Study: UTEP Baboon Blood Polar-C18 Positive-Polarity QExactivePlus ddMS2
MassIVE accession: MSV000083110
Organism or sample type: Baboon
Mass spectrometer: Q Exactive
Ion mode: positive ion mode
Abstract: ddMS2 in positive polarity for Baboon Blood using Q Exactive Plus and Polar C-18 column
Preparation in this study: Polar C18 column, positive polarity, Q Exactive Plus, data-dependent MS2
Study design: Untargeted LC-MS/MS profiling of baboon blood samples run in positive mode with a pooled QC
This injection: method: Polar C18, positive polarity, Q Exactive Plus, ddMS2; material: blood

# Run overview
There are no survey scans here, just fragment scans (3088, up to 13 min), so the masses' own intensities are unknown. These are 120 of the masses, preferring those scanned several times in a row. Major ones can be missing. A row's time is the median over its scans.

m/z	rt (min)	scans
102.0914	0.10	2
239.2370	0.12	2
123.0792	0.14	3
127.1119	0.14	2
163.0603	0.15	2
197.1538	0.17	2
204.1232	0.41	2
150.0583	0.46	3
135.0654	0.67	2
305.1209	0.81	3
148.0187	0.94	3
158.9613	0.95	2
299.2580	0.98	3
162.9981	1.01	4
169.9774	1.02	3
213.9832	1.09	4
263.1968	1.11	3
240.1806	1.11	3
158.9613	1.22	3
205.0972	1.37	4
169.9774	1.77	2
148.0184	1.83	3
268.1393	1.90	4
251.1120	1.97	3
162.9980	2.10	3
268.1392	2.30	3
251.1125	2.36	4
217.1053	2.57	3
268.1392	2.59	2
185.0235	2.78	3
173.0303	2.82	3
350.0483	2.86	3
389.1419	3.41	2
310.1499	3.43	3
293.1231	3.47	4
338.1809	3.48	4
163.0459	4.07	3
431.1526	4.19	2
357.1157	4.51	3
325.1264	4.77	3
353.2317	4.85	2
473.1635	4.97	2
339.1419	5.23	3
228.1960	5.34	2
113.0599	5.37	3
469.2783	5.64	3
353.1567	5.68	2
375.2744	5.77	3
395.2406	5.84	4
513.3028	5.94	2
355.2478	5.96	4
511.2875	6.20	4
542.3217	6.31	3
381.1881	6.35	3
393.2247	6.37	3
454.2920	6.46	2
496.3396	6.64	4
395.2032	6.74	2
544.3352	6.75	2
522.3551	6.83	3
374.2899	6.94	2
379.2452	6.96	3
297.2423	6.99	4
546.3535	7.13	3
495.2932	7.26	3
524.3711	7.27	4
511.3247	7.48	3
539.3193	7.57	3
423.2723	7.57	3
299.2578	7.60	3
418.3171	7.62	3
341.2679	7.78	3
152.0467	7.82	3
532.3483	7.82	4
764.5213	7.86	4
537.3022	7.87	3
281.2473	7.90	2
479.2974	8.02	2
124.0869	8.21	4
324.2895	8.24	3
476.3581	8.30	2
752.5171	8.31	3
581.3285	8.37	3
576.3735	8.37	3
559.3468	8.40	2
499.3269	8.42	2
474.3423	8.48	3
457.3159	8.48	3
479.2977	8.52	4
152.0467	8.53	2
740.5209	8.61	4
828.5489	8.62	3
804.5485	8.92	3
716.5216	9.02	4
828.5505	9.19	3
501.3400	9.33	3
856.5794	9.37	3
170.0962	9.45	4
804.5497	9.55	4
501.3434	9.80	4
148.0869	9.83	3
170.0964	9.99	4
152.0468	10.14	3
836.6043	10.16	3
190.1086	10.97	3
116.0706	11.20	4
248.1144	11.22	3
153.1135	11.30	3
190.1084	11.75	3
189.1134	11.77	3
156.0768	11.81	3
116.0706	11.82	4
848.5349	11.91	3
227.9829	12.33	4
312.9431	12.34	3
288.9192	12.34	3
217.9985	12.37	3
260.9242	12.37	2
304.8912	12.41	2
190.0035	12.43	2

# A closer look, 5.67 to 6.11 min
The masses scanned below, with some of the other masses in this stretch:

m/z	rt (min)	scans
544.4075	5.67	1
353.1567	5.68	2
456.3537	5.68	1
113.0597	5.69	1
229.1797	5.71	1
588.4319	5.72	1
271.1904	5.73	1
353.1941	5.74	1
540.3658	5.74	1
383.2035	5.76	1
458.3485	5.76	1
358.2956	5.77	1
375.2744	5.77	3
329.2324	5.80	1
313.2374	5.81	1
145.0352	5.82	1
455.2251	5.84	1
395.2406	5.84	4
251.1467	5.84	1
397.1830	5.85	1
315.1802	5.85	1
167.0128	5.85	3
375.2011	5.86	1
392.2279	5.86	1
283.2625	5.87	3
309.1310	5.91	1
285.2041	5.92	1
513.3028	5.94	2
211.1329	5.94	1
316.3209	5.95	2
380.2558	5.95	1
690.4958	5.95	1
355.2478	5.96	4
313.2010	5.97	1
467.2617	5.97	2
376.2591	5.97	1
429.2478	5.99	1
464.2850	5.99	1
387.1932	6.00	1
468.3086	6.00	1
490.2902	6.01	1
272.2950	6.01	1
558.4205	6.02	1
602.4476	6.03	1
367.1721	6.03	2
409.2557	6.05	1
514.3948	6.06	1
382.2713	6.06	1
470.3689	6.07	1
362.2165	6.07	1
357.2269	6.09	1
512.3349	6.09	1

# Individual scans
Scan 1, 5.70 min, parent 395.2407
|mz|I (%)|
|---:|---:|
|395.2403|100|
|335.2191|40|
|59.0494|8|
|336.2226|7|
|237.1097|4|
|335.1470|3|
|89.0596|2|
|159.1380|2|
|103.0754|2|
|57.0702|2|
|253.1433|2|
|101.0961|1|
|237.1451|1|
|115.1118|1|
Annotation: Ion C20H36NaO6+, likely [M+Na]+ of C20H36O6; structure open. (p = 0.97).
Peak formulas, by exact mass: 395.2403 C20H36NaO6+ (precursor); 335.2191 C18H32NaO4+; 253.1433 C14H21O4+; 237.1097 C11H18NaO4+; 159.1380 C9H19O2+; 103.0754 C5H11O2+; 89.0596 C4H9O2+; 59.0494 C3H7O+; 57.0702 C4H9+

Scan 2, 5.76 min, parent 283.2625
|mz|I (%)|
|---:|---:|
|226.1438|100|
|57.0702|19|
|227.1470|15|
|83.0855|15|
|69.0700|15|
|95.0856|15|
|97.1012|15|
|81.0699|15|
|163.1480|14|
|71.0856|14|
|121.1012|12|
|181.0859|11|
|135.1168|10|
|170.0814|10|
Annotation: The ion is C18H35O2+.

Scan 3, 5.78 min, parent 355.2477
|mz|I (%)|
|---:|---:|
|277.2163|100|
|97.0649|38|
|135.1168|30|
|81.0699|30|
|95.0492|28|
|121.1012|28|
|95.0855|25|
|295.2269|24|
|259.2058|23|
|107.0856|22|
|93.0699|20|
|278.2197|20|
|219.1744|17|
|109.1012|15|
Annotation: Ion C20H35O5+, likely [M+H]+ of C20H34O5; structure open. (p = 0.71).
Peak formulas, by exact mass: 295.2269 C18H31O3+; 277.2163 C18H29O2+; 259.2058 C18H27O+; 219.1744 C15H23O+; 135.1168 C10H15+; 121.1012 C9H13+; 109.1012 C8H13+; 107.0856 C8H11+; 97.0649 C6H9O+; 95.0855 C7H11+; 95.0492 C6H7O+; 93.0699 C7H9+; 81.0699 C6H9+

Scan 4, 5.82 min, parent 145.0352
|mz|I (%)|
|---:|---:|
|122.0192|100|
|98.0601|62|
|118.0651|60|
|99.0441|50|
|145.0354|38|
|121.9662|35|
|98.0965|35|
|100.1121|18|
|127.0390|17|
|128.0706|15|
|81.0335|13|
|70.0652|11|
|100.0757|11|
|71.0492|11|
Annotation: Low-mass fragments fit 99.0441 C5H7O2+, 71.0492 C4H7O+.

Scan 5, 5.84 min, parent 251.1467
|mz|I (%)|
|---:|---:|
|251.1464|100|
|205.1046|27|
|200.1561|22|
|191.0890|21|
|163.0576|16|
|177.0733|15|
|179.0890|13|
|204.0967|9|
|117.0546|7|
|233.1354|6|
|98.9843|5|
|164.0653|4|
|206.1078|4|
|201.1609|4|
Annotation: Best ion formula, uncertain: C15H23OS+. (p = 0.87).
Peak formulas, by exact mass: 251.1464 C15H23OS+ (precursor); 233.1354 C15H21S+; 205.1046 C13H17S+; 204.0967 C13H16S+•; 200.1561 C15H20+•; 191.0890 C12H15S+; 179.0890 C11H15S+; 177.0733 C11H13S+; 164.0653 C10H12S+•; 163.0576 C10H11S+

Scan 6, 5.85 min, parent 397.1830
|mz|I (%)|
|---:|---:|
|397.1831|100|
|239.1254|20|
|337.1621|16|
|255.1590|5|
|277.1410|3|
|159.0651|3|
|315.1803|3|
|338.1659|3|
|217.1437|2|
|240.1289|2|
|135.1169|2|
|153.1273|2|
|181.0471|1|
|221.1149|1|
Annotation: Ion C18H30NaO8+, likely [M+Na]+ of C18H30O8; structure open. (p = 1.00).
Peak formulas, by exact mass: 397.1831 C18H30NaO8+ (precursor); 337.1621 C16H26NaO6+; 315.1803 C16H27O6+; 277.1410 C14H22NaO4+; 255.1590 C14H23O4+; 239.1254 C11H20NaO4+; 221.1149 C11H18NaO3+; 217.1437 C11H21O4+; 181.0471 C7H10NaO4+; 159.0651 C7H11O4+; 153.1273 C10H17O+; 135.1169 C10H15+

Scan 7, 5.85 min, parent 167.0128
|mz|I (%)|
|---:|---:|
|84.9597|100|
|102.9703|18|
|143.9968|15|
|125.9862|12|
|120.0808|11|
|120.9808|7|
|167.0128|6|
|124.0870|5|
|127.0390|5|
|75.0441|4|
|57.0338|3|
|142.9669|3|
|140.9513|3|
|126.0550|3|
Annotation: Reads as inorganic or metal-containing ion. (p = 0.80)

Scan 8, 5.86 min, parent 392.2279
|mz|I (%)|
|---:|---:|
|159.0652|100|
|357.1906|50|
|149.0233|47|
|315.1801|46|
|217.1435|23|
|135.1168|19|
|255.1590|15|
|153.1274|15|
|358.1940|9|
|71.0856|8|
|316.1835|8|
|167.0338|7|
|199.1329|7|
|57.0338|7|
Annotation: Comes out with scan 6, and together they fit one molecule, C18H30O8, as [M+Na]+ there and [M+NH4]+ here. The ion is then C18H34NO8+.
Peak formulas, by exact mass: 357.1906 C18H29O7+; 315.1801 C16H27O6+; 255.1590 C14H23O4+; 217.1435 C11H21O4+; 199.1329 C11H19O3+; 167.0338 C8H7O4+; 159.0652 C7H11O4+; 153.1274 C10H17O+; 149.0233 C8H5O3+; 135.1168 C10H15+; 71.0856 C5H11+; 57.0338 C3H5O+

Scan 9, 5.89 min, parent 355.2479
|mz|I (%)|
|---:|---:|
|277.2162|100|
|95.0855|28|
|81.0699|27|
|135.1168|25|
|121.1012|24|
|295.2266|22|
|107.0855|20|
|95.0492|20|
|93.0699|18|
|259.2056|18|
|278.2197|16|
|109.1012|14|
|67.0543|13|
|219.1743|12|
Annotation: Ion C20H35O5+, likely [M+H]+ of C20H34O5; structure open. (p = 0.71).
Peak formulas, by exact mass: 295.2266 C18H31O3+; 277.2162 C18H29O2+; 259.2056 C18H27O+; 219.1743 C15H23O+; 135.1168 C10H15+; 121.1012 C9H13+; 109.1012 C8H13+; 107.0855 C8H11+; 95.0855 C7H11+; 95.0492 C6H7O+; 93.0699 C7H9+; 81.0699 C6H9+; 67.0543 C5H7+

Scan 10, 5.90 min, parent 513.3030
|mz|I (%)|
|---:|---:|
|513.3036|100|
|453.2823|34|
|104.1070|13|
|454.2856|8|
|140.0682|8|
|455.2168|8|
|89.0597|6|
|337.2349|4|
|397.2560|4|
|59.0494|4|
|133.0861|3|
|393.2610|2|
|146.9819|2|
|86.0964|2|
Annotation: Mass differences fit C2H4O2 to 453.2823. Low-mass fragments fit 133.0861 C6H13O3+, 104.1070 C5H14NO+, 89.0597 C4H9O2+, 86.0964 C5H12N+, 59.0494 C3H7O+.

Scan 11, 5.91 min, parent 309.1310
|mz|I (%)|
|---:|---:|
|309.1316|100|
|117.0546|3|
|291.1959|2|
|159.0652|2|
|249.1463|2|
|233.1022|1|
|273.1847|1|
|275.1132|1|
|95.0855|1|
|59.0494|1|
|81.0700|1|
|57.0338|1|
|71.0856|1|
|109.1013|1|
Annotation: Best ion formula, uncertain: C14H22NaO6+. This spectrum alone may not be enough to confirm it. (p = 0.69).
Peak formulas, by exact mass: 309.1316 C14H22NaO6+ (precursor); 233.1022 C10H17O6+; 159.0652 C7H11O4+; 117.0546 C5H9O3+; 109.1013 C8H13+; 95.0855 C7H11+; 81.0700 C6H9+; 71.0856 C5H11+; 59.0494 C3H7O+; 57.0338 C3H5O+

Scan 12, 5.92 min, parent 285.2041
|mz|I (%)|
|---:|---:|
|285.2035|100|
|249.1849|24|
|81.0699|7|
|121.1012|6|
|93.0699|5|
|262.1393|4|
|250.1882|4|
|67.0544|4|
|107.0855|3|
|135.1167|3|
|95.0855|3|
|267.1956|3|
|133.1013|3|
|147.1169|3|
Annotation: Low-mass fragments fit 135.1167 C10H15+, 121.1012 C9H13+, 107.0855 C8H11+, 95.0855 C7H11+, 93.0699 C7H9+, 81.0699 C6H9+, 67.0544 C5H7+.

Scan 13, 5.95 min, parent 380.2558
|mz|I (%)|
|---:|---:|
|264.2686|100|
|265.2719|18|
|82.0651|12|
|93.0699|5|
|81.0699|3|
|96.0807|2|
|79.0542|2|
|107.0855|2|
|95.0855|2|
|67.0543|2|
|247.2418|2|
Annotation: Likely the lipid SPBP 18:1;O2 (C18H38NO5P, [M+H]+). Much of the strong signal is not assigned to this ion.

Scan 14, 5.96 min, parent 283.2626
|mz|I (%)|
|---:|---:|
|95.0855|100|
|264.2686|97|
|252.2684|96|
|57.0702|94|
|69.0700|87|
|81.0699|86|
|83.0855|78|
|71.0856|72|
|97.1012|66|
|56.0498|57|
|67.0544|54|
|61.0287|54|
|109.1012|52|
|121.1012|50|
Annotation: Best ion formula, uncertain: C18H35O2+. A better scan would help confirm this. (p = 0.87).
Peak formulas, by exact mass: 121.1012 C9H13+; 109.1012 C8H13+; 97.1012 C7H13+; 95.0855 C7H11+; 83.0855 C6H11+; 81.0699 C6H9+; 71.0856 C5H11+; 69.0700 C5H9+; 67.0544 C5H7+; 61.0287 C2H5O2+; 57.0702 C4H9+

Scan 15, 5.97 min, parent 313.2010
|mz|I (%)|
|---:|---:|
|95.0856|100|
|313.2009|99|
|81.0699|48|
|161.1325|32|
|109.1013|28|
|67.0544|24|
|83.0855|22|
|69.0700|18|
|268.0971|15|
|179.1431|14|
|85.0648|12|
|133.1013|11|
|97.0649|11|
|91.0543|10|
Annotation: Best ion formula, uncertain: C17H29O5+. (p = 0.78).
Peak formulas, by exact mass: 313.2009 C17H29O5+ (precursor); 179.1431 C12H19O+; 161.1325 C12H17+; 133.1013 C10H13+; 109.1013 C8H13+; 97.0649 C6H9O+; 95.0856 C7H11+; 91.0543 C7H7+; 85.0648 C5H9O+; 83.0855 C6H11+; 81.0699 C6H9+; 69.0700 C5H9+; 67.0544 C5H7+

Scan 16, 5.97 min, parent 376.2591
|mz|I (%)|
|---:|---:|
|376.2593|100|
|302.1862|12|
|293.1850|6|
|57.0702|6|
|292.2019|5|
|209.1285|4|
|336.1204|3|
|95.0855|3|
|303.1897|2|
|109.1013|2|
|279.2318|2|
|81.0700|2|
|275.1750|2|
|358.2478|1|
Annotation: Likely CC(C)(C)C(=O)Nc1cc(NC(=O)C(C)(C)C)cc(NC(=O)C(C)(C)C)c1 (C21H33N3O3, [M+H]+). (p = 0.73).
Peak formulas, by exact mass: 376.2593 C21H34N3O3+ (precursor); 358.2478 C21H32N3O2+; 302.1862 C17H24N3O2+; 293.1850 C16H25N2O3+; 292.2019 C16H26N3O2+ (piece *Nc1cc(NC(=O)C(C)(C)C)cc(NC(=O)C(C)(C)C)c1); 279.2318 C18H31O2+; 275.1750 C16H23N2O2+ (piece *c1cc(NC(=O)C(C)(C)C)cc(NC(=O)C(C)(C)C)c1); 209.1285 C11H17N2O2+; 109.1013 C8H13+; 95.0855 C7H11+; 81.0700 C6H9+; 57.0702 C4H9+ (piece *C(C)(C)C)
Candidates for C21H33N3O3 [M+H]+, with the chance of each: 0.73 CC(C)(C)C(=O)Nc1cc(NC(=O)C(C)(C)C)cc(NC(=O)C(C)(C)C)c1; 0.27 none of these

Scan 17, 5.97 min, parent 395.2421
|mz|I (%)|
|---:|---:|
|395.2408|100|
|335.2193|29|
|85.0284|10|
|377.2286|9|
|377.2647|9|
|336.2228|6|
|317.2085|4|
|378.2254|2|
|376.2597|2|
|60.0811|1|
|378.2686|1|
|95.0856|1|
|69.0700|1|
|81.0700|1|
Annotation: Ion C20H36NaO6+, likely [M+Na]+ of C20H36O6; structure open. A better scan would help confirm this. (p = 0.84).
Peak formulas, by exact mass: 395.2408 C20H36NaO6+ (precursor); 377.2286 C20H34NaO5+; 335.2193 C18H32NaO4+; 317.2085 C18H30NaO3+; 85.0284 C4H5O2+

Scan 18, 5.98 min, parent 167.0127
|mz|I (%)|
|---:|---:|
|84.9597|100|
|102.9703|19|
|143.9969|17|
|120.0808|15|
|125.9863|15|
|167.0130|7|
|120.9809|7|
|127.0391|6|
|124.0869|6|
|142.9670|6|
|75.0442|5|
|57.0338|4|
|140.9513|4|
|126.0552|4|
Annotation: Reads as inorganic or metal-containing ion. (p = 0.80)

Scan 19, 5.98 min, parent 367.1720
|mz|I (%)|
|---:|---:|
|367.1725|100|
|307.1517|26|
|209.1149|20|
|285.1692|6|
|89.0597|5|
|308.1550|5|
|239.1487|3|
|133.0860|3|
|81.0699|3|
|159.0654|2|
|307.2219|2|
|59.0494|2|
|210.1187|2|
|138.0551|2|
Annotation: Best ion formula, uncertain: C17H28NaO7+.
Peak formulas, by exact mass: 367.1725 C17H28NaO7+ (precursor); 307.1517 C15H24NaO5+; 285.1692 C15H25O5+; 239.1487 C10H23O6+; 209.1149 C10H18NaO3+; 159.0654 C7H11O4+; 133.0860 C6H13O3+; 89.0597 C4H9O2+; 81.0699 C6H9+; 59.0494 C3H7O+

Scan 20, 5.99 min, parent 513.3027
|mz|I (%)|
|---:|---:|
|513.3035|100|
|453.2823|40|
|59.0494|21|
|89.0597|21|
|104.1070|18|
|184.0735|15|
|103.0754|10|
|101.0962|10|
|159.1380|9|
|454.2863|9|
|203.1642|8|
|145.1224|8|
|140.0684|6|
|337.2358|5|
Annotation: Mass differences fit C2H4O2 to 453.2823. Low-mass fragments fit 159.1380 C9H19O2+, 145.1224 C8H17O2+, 104.1070 C5H14NO+, 103.0754 C5H11O2+, 101.0962 C6H13O+, 89.0597 C4H9O2+, 59.0494 C3H7O+. Ranked ion formulas (unconfirmed): C22H45N2O11+, score 0.23.

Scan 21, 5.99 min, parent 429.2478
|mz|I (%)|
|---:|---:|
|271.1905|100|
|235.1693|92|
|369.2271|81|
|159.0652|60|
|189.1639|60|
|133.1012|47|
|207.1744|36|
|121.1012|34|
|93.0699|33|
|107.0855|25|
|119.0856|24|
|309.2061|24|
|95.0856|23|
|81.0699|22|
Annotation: Ion C22H37O8+, likely [M+H]+ of C22H36O8; structure open. (p = 0.83).
Peak formulas, by exact mass: 369.2271 C20H33O6+; 309.2061 C18H29O4+; 271.1905 C15H27O4+; 235.1693 C15H23O2+; 207.1744 C14H23O+; 189.1639 C14H21+; 159.0652 C7H11O4+; 133.1012 C10H13+; 121.1012 C9H13+; 119.0856 C9H11+; 107.0855 C8H11+; 95.0856 C7H11+; 93.0699 C7H9+; 81.0699 C6H9+

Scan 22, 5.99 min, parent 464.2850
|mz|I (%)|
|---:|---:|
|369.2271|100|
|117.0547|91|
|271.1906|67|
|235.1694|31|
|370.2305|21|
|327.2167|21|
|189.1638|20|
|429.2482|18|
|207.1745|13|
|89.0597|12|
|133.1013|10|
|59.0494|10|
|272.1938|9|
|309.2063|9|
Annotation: Mass differences fit H2O + NH3 to 429.2482. Ranked ion formulas (unconfirmed): C22H42NO9+, score 0.63. If right, neutral C22H38O9, [M+NH4]+. Assuming C22H42NO9+: peaks explained: 429.2482 C22H37O8+, 369.2271 C20H33O6+, 327.2167 C18H31O5+, 271.1906 C15H27O4+, 235.1694 C15H23O2+, 207.1745 C14H23O+, 189.1638 C14H21+, 133.1013 C10H13+, 117.0547 C5H9O3+, 89.0597 C4H9O2+, 59.0494 C3H7O+.

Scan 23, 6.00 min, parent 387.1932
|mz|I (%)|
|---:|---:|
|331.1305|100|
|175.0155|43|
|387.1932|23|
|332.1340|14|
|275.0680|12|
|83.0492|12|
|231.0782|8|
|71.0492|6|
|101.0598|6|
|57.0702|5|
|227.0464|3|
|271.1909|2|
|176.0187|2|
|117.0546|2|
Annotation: Best ion formula, uncertain: C21H27N2O5+.

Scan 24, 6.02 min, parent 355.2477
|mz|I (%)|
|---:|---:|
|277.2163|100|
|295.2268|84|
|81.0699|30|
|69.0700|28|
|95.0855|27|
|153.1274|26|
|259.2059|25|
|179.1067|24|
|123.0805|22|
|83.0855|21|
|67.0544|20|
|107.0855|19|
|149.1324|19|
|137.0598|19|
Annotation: Ion C20H35O5+, likely [M+H]+ of C20H34O5; structure open. (p = 0.71).
Peak formulas, by exact mass: 295.2268 C18H31O3+; 277.2163 C18H29O2+; 259.2059 C18H27O+; 179.1067 C11H15O2+; 153.1274 C10H17O+; 149.1324 C11H17+; 137.0598 C8H9O2+; 123.0805 C8H11O+; 107.0855 C8H11+; 95.0855 C7H11+; 83.0855 C6H11+; 81.0699 C6H9+; 69.0700 C5H9+; 67.0544 C5H7+

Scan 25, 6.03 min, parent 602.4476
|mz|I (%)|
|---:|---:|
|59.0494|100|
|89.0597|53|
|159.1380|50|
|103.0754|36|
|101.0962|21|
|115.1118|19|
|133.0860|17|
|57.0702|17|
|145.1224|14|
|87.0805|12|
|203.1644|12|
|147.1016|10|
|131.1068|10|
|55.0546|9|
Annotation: [M+NH4]+ of C29H60O11; a weak lead is CCCCCOCCOCCOCCOCCOCCOCCOCCOCCOCCOCCOCCCC or something close to it. (p = 0.52).
Peak formulas, by exact mass: 203.1644 C11H23O3+; 159.1380 C9H19O2+; 147.1016 C7H15O3+; 145.1224 C8H17O2+; 133.0860 C6H13O3+; 131.1068 C7H15O2+; 115.1118 C7H15O+; 103.0754 C5H11O2+; 101.0962 C6H13O+; 89.0597 C4H9O2+; 87.0805 C5H11O+; 59.0494 C3H7O+; 57.0702 C4H9+; 55.0546 C4H7+

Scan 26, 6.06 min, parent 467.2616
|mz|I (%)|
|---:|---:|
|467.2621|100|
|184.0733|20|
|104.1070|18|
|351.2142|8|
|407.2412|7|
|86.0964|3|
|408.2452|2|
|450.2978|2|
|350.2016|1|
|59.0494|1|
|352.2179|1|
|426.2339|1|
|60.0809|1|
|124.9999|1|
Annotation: Mass differences fit C2H4O2 to 407.2412. Low-mass fragments fit 104.1070 C5H14NO+, 86.0964 C5H12N+, 59.0494 C3H7O+.

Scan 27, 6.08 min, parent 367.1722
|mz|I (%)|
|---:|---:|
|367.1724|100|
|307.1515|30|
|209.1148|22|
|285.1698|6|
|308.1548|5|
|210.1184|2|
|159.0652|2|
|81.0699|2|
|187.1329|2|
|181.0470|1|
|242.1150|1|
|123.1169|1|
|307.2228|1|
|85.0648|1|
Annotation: Best ion formula, uncertain: C17H28NaO7+.
Peak formulas, by exact mass: 367.1724 C17H28NaO7+ (precursor); 307.1515 C15H24NaO5+; 285.1698 C15H25O5+; 209.1148 C10H18NaO3+; 187.1329 C10H19O3+; 181.0470 C7H10NaO4+; 159.0652 C7H11O4+; 81.0699 C6H9+

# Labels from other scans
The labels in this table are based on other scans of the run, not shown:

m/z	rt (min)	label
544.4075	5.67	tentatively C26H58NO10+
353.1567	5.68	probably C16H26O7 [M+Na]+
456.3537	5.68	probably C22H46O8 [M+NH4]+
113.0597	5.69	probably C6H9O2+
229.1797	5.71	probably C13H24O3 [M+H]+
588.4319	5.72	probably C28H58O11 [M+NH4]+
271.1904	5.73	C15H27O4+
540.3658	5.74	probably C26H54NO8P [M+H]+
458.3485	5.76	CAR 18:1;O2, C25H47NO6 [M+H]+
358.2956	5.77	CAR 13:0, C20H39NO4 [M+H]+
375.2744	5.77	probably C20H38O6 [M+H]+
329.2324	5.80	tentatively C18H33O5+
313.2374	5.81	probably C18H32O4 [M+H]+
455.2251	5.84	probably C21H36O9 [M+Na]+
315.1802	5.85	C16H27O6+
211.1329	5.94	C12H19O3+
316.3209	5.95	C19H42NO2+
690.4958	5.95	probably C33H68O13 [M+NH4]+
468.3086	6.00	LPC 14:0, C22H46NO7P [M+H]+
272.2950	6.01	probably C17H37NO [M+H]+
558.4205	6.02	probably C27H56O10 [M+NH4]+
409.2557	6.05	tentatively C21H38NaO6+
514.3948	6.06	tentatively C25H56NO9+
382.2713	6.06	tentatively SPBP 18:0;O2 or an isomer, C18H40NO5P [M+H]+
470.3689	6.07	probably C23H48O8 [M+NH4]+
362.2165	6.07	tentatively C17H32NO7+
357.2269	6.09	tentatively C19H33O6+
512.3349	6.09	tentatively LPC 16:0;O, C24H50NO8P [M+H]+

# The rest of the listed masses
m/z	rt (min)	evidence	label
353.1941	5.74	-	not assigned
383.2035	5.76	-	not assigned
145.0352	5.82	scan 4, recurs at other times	not assigned (perhaps background, or a peak's tail)
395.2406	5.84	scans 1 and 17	probably C20H36O6 [M+Na]+
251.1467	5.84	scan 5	tentatively C15H23OS+
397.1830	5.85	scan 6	probably C18H30O8 [M+Na]+
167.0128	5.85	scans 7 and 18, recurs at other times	probably an inorganic or metal-containing ion (perhaps background, or a peak's tail)
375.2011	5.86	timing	probably [M+H]+ of the molecule that gives 397.1830 (C18H30O8)
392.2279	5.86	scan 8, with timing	probably [M+NH4]+ of the molecule that gives 397.1830 (C18H30O8)
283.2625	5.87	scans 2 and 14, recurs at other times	probably C18H35O2+ (perhaps background, or a peak's tail)
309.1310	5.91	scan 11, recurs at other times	tentatively C14H22NaO6+ (perhaps background, or a peak's tail)
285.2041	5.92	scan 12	not assigned
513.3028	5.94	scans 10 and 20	not assigned
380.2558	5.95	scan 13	likely SPBP 18:1;O2, C18H38NO5P [M+H]+ (the spectrum may be mixed)
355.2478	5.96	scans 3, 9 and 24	probably C20H34O5 [M+H]+
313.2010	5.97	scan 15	tentatively C17H29O5+
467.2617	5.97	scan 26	not assigned
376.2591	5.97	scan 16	likely CC(C)(C)C(=O)Nc1cc(NC(=O)C(C)(C)C)cc(NC(=O)C(C)(C)C)c1, C21H33N3O3 [M+H]+, usually a lab contaminant
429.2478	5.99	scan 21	probably C22H36O8 [M+H]+
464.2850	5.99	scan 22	not assigned
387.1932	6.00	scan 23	tentatively C21H27N2O5+
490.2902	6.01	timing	probably [M+Na]+ of the molecule that gives 468.3086 (LPC 14:0)
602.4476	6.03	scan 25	tentatively CCCCCOCCOCCOCCOCCOCCOCCOCCOCCOCCOCCOCCCC or an isomer, C29H60O11 [M+NH4]+, usually a lab contaminant
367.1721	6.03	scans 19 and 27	tentatively C17H28NaO7+

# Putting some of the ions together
- At 5.85 min, 3 masses probably come from one molecule, C18H30O8: 397.1830 [M+Na]+, 375.2011 [M+H]+ and 392.2279 [M+NH4]+.
- At 6.00 min, 2 masses probably come from one molecule, LPC 14:0 (C22H46NO7P): 468.3086 [M+H]+ and 490.2902 [M+Na]+.